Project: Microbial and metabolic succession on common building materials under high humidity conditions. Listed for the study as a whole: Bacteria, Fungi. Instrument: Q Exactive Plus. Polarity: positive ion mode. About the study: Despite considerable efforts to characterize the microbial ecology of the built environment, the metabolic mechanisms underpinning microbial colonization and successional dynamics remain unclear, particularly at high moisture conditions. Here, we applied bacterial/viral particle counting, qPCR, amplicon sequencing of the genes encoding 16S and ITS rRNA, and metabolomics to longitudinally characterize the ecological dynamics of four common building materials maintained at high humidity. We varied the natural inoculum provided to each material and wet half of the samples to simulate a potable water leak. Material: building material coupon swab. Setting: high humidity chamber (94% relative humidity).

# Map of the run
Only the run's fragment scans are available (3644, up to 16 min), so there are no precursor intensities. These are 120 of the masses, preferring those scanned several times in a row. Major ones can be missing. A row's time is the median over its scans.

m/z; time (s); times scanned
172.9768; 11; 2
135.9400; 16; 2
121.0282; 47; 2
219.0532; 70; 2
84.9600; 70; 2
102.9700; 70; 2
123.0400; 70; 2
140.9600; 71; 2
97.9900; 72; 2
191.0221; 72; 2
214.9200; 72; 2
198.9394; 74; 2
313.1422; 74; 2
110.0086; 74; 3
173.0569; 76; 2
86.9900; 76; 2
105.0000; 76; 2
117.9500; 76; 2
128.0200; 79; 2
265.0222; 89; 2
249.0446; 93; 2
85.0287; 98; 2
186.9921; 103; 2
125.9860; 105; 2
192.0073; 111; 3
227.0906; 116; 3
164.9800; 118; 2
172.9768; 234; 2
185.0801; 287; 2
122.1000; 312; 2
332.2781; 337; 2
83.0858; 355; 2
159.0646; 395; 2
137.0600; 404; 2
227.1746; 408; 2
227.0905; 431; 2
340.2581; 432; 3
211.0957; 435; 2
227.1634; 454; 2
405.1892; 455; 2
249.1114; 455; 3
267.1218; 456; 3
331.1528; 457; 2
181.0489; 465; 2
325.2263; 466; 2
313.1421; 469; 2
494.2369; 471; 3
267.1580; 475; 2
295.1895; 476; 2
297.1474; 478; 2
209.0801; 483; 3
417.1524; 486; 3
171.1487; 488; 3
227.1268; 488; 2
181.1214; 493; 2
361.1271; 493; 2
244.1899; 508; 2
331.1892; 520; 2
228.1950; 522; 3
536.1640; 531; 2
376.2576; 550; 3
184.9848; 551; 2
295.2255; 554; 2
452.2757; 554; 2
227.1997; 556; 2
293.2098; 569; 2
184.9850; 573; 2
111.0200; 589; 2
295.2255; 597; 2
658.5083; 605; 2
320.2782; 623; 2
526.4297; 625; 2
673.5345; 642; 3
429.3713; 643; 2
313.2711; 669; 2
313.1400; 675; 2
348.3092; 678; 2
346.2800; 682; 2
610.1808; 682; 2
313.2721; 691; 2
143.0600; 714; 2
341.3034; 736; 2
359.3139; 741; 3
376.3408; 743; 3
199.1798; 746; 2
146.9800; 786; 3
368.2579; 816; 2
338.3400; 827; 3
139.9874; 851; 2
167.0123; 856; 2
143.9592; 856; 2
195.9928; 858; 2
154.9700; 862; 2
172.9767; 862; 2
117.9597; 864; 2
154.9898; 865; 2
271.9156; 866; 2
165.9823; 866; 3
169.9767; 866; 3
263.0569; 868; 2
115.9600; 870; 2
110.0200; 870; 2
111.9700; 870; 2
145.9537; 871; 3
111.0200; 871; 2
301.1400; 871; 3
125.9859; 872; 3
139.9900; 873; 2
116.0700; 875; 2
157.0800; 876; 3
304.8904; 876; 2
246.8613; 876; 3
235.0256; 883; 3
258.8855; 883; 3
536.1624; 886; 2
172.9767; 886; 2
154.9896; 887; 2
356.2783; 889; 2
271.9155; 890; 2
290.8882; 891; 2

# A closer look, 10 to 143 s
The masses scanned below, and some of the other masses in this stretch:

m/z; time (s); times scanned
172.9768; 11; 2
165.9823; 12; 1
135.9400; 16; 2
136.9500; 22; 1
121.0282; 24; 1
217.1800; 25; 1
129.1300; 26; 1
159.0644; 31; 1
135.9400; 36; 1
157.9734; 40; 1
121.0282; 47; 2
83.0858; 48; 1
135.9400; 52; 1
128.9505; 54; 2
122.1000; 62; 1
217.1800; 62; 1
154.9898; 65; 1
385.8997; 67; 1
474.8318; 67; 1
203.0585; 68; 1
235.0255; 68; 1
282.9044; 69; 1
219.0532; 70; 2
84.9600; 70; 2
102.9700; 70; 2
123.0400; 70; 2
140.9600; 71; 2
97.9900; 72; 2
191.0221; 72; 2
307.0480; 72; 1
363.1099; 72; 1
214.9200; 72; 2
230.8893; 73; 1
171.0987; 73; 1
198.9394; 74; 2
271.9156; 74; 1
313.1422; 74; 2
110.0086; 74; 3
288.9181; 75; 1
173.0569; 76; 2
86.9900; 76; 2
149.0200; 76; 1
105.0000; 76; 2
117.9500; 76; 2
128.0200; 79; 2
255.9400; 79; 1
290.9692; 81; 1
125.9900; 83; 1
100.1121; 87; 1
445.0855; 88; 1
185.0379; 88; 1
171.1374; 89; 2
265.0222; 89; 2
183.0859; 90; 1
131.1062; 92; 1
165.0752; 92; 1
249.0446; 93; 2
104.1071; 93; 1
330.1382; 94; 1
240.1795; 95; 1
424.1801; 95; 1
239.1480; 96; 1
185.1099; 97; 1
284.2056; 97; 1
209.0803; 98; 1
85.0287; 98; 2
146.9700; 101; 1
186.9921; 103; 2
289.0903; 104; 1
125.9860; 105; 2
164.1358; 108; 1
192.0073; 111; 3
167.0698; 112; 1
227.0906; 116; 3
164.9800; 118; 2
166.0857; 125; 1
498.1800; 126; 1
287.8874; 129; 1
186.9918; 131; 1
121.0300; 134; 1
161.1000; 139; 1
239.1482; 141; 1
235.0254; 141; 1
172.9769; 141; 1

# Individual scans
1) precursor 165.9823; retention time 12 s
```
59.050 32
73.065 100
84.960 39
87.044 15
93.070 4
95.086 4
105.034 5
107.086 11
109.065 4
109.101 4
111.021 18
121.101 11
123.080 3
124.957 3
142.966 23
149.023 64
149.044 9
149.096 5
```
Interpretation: Likely inorganic or metal-containing ion. Confidence 0.80.

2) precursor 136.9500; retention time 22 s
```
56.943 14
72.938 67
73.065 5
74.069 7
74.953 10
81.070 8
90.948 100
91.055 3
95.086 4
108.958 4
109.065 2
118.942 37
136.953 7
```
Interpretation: Likely inorganic or metal-containing ion. Confidence 0.80.

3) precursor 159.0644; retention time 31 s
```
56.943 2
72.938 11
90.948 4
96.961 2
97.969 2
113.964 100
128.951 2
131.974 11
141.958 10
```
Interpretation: Ion C7H11O4+, likely [M+H]+ of C7H10O4; structure open. Some main peaks are unassigned, so the spectrum may be mixed.

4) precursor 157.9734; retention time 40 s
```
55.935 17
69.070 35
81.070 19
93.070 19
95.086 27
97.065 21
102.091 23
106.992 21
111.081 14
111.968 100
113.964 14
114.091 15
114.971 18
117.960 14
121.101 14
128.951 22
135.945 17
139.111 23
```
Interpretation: Likely inorganic or metal-containing ion. Confidence 0.80.

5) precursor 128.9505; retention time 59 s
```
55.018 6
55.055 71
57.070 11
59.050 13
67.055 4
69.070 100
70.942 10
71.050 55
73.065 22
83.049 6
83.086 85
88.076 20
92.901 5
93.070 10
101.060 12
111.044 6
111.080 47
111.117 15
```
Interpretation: No formula scored well. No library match.

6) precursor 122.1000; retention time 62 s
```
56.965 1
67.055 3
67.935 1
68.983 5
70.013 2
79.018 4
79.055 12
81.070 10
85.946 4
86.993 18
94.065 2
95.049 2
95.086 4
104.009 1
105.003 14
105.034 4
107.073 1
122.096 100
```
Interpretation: No formula scored well. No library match.

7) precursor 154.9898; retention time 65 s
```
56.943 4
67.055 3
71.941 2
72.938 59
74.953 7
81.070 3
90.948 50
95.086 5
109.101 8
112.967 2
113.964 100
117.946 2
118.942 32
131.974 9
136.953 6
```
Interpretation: Likely inorganic or metal-containing ion. Confidence 0.80.

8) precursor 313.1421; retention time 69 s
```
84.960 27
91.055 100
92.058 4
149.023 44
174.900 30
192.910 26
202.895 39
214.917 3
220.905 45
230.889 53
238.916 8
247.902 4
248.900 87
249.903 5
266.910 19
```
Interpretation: [M+H]+ of C19H20O4: Benzyl butyl phthalate, CCCCOC(=O)c1ccccc1C(=O)OCc1ccccc1, or an isomer much like it. Some main peaks are unassigned, so the spectrum may be mixed.

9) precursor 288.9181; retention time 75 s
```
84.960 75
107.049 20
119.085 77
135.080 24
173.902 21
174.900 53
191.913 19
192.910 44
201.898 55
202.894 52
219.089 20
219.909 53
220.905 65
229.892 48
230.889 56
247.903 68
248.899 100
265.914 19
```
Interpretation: Likely inorganic or metal-containing ion. Confidence 0.80.

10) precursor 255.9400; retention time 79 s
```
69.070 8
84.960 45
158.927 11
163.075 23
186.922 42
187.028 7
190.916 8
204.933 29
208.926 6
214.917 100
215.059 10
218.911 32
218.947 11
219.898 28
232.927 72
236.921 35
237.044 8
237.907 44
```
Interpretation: Likely inorganic or metal-containing ion. Confidence 0.80.

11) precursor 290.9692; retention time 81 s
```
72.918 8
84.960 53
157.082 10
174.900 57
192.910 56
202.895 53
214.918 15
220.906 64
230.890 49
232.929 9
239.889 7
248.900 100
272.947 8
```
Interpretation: Likely inorganic or metal-containing ion. Confidence 0.80.

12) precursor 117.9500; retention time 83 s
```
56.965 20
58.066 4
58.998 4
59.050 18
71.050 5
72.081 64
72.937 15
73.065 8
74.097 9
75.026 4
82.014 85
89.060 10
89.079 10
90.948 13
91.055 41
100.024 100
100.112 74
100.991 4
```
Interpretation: No formula scored well. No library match.

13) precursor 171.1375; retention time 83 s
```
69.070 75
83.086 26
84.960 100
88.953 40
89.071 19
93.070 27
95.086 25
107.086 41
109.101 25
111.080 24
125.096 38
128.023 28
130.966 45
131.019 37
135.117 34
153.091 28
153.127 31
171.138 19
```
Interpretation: Ion C10H19O2+, likely [M+H]+ of C10H18O2; structure open.

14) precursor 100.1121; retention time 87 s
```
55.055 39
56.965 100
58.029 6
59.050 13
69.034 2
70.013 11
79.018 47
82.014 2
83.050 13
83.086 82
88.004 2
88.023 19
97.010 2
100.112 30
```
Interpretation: Ion formula C6H14N+; adduct and structure open.

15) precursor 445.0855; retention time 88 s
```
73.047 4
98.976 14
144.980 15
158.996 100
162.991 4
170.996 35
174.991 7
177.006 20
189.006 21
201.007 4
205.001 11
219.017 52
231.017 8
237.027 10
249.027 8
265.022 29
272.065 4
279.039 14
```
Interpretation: Losses from the precursor: C6H12O6 to 265.022. No formula scored well. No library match.

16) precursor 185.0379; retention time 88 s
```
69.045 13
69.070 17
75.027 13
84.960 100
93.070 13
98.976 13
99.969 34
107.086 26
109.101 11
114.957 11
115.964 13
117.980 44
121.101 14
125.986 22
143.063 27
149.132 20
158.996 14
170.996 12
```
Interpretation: By mass alone: 93.070 C7H9+, 69.070 C5H9+, 69.045 C3H5N2+. No formula scored well. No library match.

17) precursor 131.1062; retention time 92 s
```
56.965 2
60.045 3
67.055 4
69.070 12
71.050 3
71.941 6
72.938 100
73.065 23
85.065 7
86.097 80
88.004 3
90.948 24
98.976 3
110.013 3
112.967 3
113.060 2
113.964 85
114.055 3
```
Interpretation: By mass alone: 86.097 C5H12N+, 85.065 C5H9O+, 73.065 C4H9O+, 69.070 C5H9+. Commonly read as 86.097 (leucine or isoleucine immonium), though other structures fit. No formula scored well. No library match.

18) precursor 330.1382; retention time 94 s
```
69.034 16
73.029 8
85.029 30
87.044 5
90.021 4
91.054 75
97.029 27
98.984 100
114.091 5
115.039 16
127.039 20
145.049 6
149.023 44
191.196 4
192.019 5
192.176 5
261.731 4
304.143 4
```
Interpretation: Ion formula probably C11H24NO10+. Confidence 0.77.
Fragment ions:
  69.034 C4H5O+
  73.029 C3H5O2+
  85.029 C4H5O2+
  87.044 C4H7O2+
  91.054 C7H7+
  97.029 C5H5O2+
  115.039 C5H7O3+
  127.039 C6H7O3+
  145.049 C6H9O4+
  149.023 C8H5O3+
Chance of each structure for C11H20O10 [M+NH4]+:
  Vicianose, OC1COC(OCC2OC(O)C(O)C(O)C2O)C(O)C1O 0.12
  beta-Gal-(1->3)-Ara, OCC1OC(OC2C(O)COC(O)C2O)C(O)C(O)C1O 0.06
  2-O-b-Galactopyranosyl-xylose, OCC1OC(OC2C(O)OCC(O)C2O)C(O)C(O)C1O 0.05
  sambubiose, OCC1OC(O)C(OC2OCC(O)C(O)C2O)C(O)C1O 0.05
  Galactose-beta-1,4-xylose, OCC1OC(OC2COC(O)C(O)C2O)C(O)C(O)C1O 0.04
  other 0.68

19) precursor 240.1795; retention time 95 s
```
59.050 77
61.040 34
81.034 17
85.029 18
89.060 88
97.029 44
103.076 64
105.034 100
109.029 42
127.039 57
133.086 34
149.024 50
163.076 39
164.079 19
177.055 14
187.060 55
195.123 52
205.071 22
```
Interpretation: Ion formula C10H26NO5+; adduct and structure open.

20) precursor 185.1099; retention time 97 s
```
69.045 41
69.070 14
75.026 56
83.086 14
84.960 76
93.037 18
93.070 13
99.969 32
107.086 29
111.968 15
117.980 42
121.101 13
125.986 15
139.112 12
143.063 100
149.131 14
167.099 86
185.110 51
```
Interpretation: Losses from the precursor: H2O to 167.099, C3H6 to 143.063. By mass alone: 149.131 C11H17+, 121.101 C9H13+, 107.086 C8H11+, 93.070 C7H9+, 83.086 C6H11+, 69.070 C5H9+, 69.045 C3H5N2+. No formula scored well. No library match.

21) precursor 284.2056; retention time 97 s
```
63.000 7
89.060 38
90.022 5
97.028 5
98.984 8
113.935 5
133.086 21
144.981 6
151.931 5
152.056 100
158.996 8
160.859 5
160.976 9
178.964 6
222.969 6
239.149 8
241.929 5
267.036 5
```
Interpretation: Ion formula C12H30NO6+; adduct and structure open. This scan alone may not settle the call.

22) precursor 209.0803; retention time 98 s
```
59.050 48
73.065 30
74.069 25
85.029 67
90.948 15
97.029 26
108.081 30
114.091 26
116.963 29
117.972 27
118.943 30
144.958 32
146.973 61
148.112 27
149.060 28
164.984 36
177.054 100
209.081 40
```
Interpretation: Ion formula probably C11H13O4+. May be an in-source fragment.

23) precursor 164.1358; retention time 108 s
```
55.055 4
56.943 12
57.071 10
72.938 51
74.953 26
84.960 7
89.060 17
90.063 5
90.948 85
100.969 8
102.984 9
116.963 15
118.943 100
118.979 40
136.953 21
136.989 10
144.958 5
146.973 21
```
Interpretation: Ion formula probably C8H19O3+. What was isolated is the M+1 isotope of that ion.

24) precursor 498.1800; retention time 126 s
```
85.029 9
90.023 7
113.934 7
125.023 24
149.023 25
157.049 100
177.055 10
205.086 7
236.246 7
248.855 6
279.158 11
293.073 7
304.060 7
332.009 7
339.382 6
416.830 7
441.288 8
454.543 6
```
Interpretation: Ion formula probably C19H32NO14+. Confidence 0.79.
Fragment ions:
  85.029 C4H5O2+
  125.023 C6H5O3+
  149.023 C8H5O3+
  157.049 C7H9O4+
  177.055 C10H9O3+
  205.086 C12H13O3+
  279.158 C16H23O4+
  293.073 C7H17O12+
  332.009 C7H10NO14+
Chance of each structure for C19H28O14 [M+NH4]+:
  alpha-Kdo-(2->8)-alpha-Kdo-OAll II(1),I(7)-lactone, C=CCOC1(C(=O)O)CC(O)C(O)C(C2COC3(CC(O)C(O)C(C(O)CO)O3)C(=O)O2)O1 0.16
  other 0.84

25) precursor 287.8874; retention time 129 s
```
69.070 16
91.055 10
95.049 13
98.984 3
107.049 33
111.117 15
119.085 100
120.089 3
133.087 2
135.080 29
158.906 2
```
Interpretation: By mass alone: 69.070 C5H9+. No formula scored well. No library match.

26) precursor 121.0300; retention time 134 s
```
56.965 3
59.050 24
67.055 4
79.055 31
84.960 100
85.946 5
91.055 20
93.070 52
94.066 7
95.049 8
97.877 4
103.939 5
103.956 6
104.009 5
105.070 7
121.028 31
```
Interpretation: Ion formula probably C7H5O2+. Some main peaks are unassigned, so the spectrum may be mixed.

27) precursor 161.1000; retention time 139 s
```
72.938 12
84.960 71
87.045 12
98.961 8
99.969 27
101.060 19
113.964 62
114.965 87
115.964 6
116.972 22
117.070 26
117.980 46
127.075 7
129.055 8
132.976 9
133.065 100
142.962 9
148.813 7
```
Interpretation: No formula scored well. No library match.

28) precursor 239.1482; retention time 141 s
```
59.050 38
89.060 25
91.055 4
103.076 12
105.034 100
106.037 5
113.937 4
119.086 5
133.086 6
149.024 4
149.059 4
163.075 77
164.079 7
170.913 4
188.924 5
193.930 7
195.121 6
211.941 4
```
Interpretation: [M+H]+ of C10H22O6; best candidate, uncertain: pentaethylene glycol, OCCOCCOCCOCCOCCO. Confidence 0.52.
Fragment ions:
  59.050 C3H7O+
  89.060 C4H9O2+
  103.076 C5H11O2+
  105.034 C7H5O+
  119.086 C9H11+
  133.086 C6H13O3+
Chance of each structure for C10H22O6 [M+H]+:
  pentaethylene glycol, OCCOCCOCCOCCOCCO 0.52
  other 0.48

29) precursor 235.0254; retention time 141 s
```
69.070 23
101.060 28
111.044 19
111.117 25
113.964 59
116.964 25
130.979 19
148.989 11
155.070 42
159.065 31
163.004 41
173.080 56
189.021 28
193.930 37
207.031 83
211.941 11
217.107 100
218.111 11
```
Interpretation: Reads as iron adduct ion (FeC7H15O5+). Confidence 0.90.

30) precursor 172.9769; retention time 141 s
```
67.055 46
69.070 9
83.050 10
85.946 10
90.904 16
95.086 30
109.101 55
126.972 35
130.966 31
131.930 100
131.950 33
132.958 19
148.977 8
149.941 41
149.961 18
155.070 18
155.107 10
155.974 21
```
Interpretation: Likely inorganic or metal-containing ion. Confidence 0.80.

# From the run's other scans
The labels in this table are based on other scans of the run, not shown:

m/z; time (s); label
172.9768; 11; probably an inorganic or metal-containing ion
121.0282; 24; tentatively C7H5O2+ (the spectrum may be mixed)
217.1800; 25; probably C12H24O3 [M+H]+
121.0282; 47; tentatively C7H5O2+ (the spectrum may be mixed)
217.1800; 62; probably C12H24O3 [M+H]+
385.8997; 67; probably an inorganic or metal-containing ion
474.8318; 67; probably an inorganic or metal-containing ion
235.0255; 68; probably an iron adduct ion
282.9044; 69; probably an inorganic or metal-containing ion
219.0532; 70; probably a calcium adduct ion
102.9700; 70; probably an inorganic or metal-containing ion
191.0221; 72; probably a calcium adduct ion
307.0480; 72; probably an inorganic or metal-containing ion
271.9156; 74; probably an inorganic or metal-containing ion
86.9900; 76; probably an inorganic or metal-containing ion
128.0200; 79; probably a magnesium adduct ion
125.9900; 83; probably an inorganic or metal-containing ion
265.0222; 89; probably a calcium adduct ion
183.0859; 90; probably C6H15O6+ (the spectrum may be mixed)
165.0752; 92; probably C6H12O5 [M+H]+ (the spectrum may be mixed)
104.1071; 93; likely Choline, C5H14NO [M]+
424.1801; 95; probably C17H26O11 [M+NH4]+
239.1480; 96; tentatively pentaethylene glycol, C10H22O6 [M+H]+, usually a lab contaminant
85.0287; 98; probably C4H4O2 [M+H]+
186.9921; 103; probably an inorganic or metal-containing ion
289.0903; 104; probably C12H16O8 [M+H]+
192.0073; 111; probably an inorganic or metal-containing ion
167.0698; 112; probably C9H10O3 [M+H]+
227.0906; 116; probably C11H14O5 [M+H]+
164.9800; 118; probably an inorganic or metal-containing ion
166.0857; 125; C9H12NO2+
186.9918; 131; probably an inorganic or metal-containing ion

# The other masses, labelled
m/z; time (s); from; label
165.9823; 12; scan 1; probably an inorganic or metal-containing ion
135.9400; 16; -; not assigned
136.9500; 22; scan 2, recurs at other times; probably an inorganic or metal-containing ion (perhaps background, or a peak's tail)
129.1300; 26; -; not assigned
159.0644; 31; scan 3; probably C7H10O4 [M+H]+ (the spectrum may be mixed)
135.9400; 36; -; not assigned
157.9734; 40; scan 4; probably an inorganic or metal-containing ion
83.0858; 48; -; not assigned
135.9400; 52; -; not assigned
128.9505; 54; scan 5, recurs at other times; not assigned (perhaps background, or a peak's tail)
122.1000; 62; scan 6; not assigned
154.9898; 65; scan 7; probably an inorganic or metal-containing ion
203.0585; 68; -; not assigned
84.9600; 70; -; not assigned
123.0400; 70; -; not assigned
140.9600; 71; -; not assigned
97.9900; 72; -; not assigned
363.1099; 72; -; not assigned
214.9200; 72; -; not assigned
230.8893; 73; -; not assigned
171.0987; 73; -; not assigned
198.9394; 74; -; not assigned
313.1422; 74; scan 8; likely Benzyl butyl phthalate or an isomer, C19H20O4 [M+H]+ (the spectrum may be mixed), usually a lab contaminant
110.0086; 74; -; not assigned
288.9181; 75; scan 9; probably an inorganic or metal-containing ion
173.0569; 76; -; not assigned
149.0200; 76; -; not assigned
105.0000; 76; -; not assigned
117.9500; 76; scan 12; not assigned
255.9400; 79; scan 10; probably an inorganic or metal-containing ion
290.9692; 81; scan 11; probably an inorganic or metal-containing ion
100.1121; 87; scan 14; probably C6H14N+
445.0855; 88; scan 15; not assigned
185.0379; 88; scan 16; not assigned
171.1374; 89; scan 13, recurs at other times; probably C10H18O2 [M+H]+ (perhaps background, or a peak's tail)
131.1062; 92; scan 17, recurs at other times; not assigned (perhaps background, or a peak's tail)
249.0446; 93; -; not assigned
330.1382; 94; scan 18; tentatively C11H24NO10+
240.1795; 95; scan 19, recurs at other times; probably C10H26NO5+ (perhaps background, or a peak's tail)
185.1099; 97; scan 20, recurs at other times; not assigned (perhaps background, or a peak's tail)
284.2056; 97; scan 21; probably C12H30NO6+
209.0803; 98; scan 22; tentatively C11H13O4+
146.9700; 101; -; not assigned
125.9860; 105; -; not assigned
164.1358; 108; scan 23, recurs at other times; perhaps an isotope peak of C8H19O3+ (perhaps background, or a peak's tail)
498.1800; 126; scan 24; tentatively C19H32NO14+
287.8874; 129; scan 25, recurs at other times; not assigned (perhaps background, or a peak's tail)
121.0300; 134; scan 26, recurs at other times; tentatively C7H5O2+ (the spectrum may be mixed) (perhaps background, or a peak's tail)
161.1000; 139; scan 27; not assigned
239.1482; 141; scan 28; tentatively pentaethylene glycol, C10H22O6 [M+H]+, usually a lab contaminant
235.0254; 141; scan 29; probably an iron adduct ion
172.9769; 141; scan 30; probably an inorganic or metal-containing ion